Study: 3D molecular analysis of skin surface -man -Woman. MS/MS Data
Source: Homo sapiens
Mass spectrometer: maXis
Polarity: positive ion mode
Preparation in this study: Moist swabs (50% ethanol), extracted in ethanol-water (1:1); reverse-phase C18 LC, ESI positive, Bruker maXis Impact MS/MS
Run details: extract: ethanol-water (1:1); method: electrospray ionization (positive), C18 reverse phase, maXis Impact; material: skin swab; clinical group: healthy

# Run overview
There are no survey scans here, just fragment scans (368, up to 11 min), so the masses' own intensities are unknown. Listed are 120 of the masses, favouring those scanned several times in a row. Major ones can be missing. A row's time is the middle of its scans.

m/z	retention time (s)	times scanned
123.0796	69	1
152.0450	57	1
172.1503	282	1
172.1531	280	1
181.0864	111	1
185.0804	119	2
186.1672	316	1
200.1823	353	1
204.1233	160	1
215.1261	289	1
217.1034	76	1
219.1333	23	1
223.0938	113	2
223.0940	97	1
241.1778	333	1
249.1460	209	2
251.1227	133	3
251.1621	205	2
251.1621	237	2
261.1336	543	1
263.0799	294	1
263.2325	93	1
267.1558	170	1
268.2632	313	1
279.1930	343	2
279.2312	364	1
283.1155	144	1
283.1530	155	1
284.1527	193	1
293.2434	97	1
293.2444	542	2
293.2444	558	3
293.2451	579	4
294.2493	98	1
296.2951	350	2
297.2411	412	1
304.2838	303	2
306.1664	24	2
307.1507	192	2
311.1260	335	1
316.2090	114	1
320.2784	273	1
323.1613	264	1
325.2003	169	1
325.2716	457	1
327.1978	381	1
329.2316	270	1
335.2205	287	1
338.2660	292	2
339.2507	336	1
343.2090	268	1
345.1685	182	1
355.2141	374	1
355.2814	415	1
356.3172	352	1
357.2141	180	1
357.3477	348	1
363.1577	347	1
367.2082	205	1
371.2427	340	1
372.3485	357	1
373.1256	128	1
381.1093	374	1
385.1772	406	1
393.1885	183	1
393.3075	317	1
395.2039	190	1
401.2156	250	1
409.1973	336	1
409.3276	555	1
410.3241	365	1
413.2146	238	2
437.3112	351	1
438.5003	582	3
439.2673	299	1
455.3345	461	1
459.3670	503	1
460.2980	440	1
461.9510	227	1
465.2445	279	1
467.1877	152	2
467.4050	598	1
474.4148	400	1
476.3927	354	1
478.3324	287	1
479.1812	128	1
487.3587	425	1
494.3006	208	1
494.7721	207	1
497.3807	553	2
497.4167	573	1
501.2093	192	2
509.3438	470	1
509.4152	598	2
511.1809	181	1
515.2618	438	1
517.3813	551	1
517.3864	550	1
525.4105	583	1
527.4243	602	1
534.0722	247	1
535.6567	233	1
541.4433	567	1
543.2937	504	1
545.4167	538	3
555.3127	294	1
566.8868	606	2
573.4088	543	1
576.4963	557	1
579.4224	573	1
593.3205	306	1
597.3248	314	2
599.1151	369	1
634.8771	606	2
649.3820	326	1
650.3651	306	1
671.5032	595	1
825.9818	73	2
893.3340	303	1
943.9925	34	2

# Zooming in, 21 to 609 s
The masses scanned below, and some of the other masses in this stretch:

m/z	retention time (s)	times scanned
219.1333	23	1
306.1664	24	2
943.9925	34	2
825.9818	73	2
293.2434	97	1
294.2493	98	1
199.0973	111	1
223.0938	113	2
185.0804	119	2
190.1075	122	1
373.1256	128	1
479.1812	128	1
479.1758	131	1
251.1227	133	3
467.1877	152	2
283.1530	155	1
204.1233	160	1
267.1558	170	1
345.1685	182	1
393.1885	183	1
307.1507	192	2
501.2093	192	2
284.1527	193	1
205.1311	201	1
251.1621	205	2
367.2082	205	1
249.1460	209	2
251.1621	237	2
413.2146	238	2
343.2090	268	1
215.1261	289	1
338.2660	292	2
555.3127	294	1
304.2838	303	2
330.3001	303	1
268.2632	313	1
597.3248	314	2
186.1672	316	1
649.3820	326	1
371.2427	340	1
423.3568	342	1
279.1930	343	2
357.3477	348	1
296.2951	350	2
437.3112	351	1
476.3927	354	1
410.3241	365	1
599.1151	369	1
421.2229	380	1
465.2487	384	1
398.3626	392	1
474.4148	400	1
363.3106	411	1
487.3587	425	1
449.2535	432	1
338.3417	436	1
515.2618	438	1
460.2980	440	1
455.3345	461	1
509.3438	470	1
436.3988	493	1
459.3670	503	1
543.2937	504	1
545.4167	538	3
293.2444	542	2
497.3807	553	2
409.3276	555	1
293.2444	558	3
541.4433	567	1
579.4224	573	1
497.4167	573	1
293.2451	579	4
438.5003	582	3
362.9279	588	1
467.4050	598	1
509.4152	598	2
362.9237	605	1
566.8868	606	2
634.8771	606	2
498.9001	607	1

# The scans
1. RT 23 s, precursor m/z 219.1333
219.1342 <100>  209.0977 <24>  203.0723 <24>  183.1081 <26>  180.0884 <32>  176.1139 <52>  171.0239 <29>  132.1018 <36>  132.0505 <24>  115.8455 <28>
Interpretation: Ion formula probably C9H19N2O4+. This scan alone may not settle the call.

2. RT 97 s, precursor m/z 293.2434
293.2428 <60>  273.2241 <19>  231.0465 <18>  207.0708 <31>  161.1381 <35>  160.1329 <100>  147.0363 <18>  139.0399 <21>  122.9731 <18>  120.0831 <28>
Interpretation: Tentatively Edetol, CC(O)CN(CCN(CC(C)O)CC(C)O)CC(C)O (C14H32N2O4, [M+H]+). Much of the strong signal is not assigned to this ion.

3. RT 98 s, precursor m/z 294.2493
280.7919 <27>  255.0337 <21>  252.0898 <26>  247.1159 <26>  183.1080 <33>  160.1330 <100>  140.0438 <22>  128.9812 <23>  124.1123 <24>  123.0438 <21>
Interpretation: Ion formula probably C14H33N2O4+. What was isolated is the M+1 isotope of that ion.

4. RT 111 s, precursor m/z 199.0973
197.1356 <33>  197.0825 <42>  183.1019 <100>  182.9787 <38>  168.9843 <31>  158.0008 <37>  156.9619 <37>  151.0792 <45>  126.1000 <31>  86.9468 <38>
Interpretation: Ion formula probably C10H15O4+. This scan alone may not settle the call. Much of the strong signal is not assigned to this ion.

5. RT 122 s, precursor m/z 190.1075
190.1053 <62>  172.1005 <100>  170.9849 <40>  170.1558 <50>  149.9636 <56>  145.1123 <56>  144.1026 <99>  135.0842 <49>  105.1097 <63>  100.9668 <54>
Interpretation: Mass differences fit CH2O2 to 144.1026. Ion formula probably C8H16NO4+. Much of the strong signal is not assigned to this ion.

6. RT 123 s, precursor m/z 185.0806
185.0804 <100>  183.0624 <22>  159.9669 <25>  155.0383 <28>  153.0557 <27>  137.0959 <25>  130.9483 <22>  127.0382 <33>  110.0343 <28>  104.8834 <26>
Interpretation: The ion is C9H13O4+. This scan alone may not settle the call. Much of the strong signal is not assigned to this ion.

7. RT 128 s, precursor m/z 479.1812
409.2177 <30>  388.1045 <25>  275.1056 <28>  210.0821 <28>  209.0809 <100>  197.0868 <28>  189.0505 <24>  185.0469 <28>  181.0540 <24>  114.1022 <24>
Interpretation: Ion formula probably C20H31O13+. This scan alone may not settle the call. Much of the strong signal is not assigned to this ion.

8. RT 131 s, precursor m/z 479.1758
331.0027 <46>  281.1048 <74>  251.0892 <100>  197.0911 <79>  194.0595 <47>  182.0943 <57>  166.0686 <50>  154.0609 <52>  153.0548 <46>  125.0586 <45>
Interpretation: Ion formula probably C20H31O13+. This scan alone may not settle the call. Much of the strong signal is not assigned to this ion.

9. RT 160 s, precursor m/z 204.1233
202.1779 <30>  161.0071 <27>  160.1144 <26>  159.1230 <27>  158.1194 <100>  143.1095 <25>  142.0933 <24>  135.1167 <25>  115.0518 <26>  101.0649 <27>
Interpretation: Ion formula probably C9H18NO4+. This scan alone may not settle the call. Much of the strong signal is not assigned to this ion.

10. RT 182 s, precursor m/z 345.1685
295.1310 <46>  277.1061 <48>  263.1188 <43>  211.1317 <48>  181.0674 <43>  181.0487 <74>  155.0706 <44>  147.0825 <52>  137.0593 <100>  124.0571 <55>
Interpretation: Mass differences fit C5H8 to 277.1061. Peaks explained: 295.1310 C19H19O3+, 277.1061 C15H17O5+, 211.1317 C12H19O3+, 181.0487 C9H9O4+, 155.0706 C8H11O3+, 137.0593 C8H9O2+. Ion formula probably C20H25O5+. Much of the strong signal is not assigned to this ion.

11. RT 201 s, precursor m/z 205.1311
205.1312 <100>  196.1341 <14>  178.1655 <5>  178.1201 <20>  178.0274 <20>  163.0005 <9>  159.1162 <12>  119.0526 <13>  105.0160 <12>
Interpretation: Mass differences fit HCN to 178.1201. The ion is C10H18N2NaO+. This ion alone may not settle the call.

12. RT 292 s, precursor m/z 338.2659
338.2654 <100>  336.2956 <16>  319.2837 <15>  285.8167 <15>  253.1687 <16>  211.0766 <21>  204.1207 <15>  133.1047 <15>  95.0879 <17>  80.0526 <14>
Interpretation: Ion formula probably C18H37NNaO3+. This ion alone may not settle the call. Much of the strong signal is not assigned to this ion.

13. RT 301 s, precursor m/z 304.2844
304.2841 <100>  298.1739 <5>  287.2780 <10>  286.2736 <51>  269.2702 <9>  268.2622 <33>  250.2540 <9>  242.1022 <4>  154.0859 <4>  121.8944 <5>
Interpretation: Mass differences fit H2O to 286.2736, 2 H2O to 268.2622, 3 H2O to 250.2540. Ion formula probably C17H38NO3+.

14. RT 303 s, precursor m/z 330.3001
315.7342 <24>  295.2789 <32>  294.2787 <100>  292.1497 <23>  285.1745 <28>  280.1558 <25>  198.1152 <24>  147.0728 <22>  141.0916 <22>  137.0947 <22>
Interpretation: Mass differences fit 2 H2O to 294.2787. Assigned product ions: 294.2787 C19H36NO+, 141.0916 C8H13O2+, 137.0947 C9H13O+. Ion formula probably C19H40NO3+. Much of the strong signal is not assigned to this ion.

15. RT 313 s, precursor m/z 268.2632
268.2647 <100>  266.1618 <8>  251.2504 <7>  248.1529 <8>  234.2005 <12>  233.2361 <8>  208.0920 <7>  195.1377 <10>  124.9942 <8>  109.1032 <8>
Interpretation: Ion formula probably C17H34NO+. This ion alone may not settle the call.

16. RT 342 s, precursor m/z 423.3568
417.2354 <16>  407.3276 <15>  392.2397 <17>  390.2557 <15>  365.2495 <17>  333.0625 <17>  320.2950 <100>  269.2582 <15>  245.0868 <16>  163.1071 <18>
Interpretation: Fragments: 320.2950 C21H38NO+, 269.2582 C16H33N2O+, 163.1071 C6H15N2O3+. Ion formula probably C25H47N2O3+. Much of the strong signal is not assigned to this ion.

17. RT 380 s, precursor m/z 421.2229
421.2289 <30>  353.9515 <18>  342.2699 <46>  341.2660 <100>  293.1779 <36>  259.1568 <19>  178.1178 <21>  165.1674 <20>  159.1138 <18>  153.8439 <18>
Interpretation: Mass differences fit SO3 to 341.2660. Fragments: 341.2660 C18H38NaO4+, 293.1779 C14H29O4S+. Ion formula probably C18H38NaO7S+.

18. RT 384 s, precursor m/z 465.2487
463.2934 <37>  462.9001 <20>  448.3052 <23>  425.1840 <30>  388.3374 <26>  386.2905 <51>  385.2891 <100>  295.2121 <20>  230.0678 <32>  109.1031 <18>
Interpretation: Mass differences fit SO3 to 385.2891. The ion is C20H42NaO8S+. This ion alone may not settle the call. Much of the strong signal is not assigned to this ion.

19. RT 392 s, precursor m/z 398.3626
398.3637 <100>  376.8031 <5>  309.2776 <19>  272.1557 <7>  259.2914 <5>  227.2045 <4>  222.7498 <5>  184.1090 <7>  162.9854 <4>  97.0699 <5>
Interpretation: Ion formula probably C24H48NO3+.

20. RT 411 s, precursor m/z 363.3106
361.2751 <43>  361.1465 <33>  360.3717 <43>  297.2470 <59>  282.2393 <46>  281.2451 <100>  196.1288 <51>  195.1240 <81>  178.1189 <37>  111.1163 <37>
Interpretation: Ion formula probably C20H43O5+. This scan alone may not settle the call.

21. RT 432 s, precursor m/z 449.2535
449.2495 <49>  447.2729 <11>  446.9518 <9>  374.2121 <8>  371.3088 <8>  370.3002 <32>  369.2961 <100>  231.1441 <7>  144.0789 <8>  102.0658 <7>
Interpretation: Mass differences fit SO3 to 369.2961. [M+Na]+ of C20H42O7S; probably 2-[2-(2-tetradecoxyethoxy)ethoxy]ethyl hydrogen sulfate, CCCCCCCCCCCCCCOCCOCCOCCOS(=O)(=O)O or a near isomer. Class: Organic sulfuric acids and derivatives. This scan alone may not settle the call.

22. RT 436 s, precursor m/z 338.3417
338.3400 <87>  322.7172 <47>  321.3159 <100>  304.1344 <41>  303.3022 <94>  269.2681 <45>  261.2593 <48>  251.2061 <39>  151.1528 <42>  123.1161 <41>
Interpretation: Mass differences fit NH3 to 321.3159. Peaks explained: 321.3159 C22H41O+, 303.3022 C22H39+. Ion formula probably C22H44NO+. Much of the strong signal is not assigned to this ion.

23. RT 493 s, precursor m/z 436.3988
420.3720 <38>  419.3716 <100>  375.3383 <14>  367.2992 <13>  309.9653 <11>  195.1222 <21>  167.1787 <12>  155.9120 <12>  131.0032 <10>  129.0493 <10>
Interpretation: Mass differences fit NH3 to 419.3716. Ion formula probably C24H54NO5+. This ion alone may not settle the call.

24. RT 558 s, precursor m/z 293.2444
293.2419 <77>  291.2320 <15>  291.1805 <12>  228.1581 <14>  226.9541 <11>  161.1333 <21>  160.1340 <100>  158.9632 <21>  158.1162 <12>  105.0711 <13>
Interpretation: Peaks explained: 161.1333 C12H17+, 160.1340 C8H18NO2+. [M+H]+ of C14H32N2O4: Edetol, CC(O)CN(CCN(CC(C)O)CC(C)O)CC(C)O, or an isomer much like it.
Chance of each structure for C14H32N2O4 [M+H]+: Edetol, CC(O)CN(CCN(CC(C)O)CC(C)O)CC(C)O 0.43 | OCCCN(CCCO)CCN(CCCO)CCCO 0.16 | other 0.41

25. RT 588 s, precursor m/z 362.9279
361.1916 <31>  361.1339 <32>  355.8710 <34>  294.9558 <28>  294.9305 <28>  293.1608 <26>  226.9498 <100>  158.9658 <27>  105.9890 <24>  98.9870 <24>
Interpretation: Reads as salt cluster ion. This scan alone may not settle the call.

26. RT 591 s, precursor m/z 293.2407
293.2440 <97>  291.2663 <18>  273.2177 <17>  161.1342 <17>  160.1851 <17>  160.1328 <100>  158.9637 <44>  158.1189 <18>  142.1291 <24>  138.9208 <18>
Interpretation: Fragment formulas: 160.1328 C8H18NO2+, 158.1189 C8H16NO2+. Likely Edetol, CC(O)CN(CCN(CC(C)O)CC(C)O)CC(C)O (C14H32N2O4, [M+H]+).

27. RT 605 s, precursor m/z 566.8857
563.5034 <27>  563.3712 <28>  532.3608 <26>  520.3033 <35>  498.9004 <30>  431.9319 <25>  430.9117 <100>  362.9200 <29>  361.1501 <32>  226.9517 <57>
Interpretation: Reads as salt cluster ion.

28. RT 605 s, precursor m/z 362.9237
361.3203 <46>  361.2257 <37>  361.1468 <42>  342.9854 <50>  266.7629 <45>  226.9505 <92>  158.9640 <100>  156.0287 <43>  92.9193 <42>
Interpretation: Reads as salt cluster ion.

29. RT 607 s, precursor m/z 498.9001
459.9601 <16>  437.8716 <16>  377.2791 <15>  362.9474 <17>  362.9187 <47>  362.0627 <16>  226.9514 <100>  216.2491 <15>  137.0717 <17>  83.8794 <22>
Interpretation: Reads as salt cluster ion.

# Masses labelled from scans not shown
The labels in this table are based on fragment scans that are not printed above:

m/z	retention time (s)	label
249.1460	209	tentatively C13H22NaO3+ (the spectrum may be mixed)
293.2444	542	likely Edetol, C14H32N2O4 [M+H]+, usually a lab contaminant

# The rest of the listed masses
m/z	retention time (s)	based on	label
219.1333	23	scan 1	tentatively C9H19N2O4+
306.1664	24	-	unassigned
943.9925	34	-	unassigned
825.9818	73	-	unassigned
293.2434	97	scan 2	tentatively Edetol, C14H32N2O4 [M+H]+ (the spectrum may be mixed), usually a lab contaminant
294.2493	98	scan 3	perhaps an isotope peak of C14H33N2O4+
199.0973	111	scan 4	tentatively C10H15O4+ (the spectrum may be mixed)
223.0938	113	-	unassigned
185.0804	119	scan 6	probably C9H13O4+ (the spectrum may be mixed)
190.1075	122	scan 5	tentatively C8H16NO4+ (the spectrum may be mixed)
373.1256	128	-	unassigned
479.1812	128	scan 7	tentatively C20H31O13+ (the spectrum may be mixed)
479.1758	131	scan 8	tentatively C20H31O13+ (the spectrum may be mixed)
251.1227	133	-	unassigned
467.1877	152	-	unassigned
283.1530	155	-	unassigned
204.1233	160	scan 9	tentatively C9H18NO4+ (the spectrum may be mixed)
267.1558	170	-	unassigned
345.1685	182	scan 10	tentatively C20H25O5+ (the spectrum may be mixed)
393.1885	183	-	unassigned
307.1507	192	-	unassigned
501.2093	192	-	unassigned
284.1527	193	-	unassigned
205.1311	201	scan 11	probably C10H18N2NaO+
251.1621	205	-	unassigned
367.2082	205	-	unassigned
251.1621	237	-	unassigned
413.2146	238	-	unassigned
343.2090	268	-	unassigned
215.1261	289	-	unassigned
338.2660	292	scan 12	tentatively C18H37NNaO3+ (the spectrum may be mixed)
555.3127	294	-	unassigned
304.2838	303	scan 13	tentatively C17H38NO3+
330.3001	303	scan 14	tentatively C19H40NO3+ (the spectrum may be mixed)
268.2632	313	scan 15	tentatively C17H34NO+
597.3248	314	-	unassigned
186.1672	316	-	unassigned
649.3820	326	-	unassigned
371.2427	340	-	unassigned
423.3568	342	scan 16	tentatively C25H47N2O3+ (the spectrum may be mixed)
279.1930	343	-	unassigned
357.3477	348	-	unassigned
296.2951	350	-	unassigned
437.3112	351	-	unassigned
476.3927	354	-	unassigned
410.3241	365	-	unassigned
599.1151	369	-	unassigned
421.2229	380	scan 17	tentatively C18H38NaO7S+
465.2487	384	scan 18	probably C20H42NaO8S+ (the spectrum may be mixed)
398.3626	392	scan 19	tentatively C24H48NO3+
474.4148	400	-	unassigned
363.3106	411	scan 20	tentatively C20H43O5+
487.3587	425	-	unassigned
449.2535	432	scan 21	likely 2-[2-(2-tetradecoxyethoxy)ethoxy]ethyl hydrogen sulfate or an isomer, C20H42O7S [M+Na]+, usually a lab contaminant
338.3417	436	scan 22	tentatively C22H44NO+ (the spectrum may be mixed)
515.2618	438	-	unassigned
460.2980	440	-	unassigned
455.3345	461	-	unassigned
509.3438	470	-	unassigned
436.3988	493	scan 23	tentatively C24H54NO5+
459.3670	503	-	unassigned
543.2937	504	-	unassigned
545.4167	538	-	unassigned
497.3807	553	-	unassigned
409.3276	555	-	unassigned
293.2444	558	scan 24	Edetol or an isomer, C14H32N2O4 [M+H]+, usually a lab contaminant
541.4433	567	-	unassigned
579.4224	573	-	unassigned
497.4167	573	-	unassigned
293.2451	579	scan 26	likely Edetol, C14H32N2O4 [M+H]+, usually a lab contaminant
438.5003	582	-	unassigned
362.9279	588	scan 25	probably a salt cluster ion
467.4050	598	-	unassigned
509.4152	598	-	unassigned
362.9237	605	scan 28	probably a salt cluster ion
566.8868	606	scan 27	probably a salt cluster ion
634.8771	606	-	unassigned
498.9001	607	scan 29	probably a salt cluster ion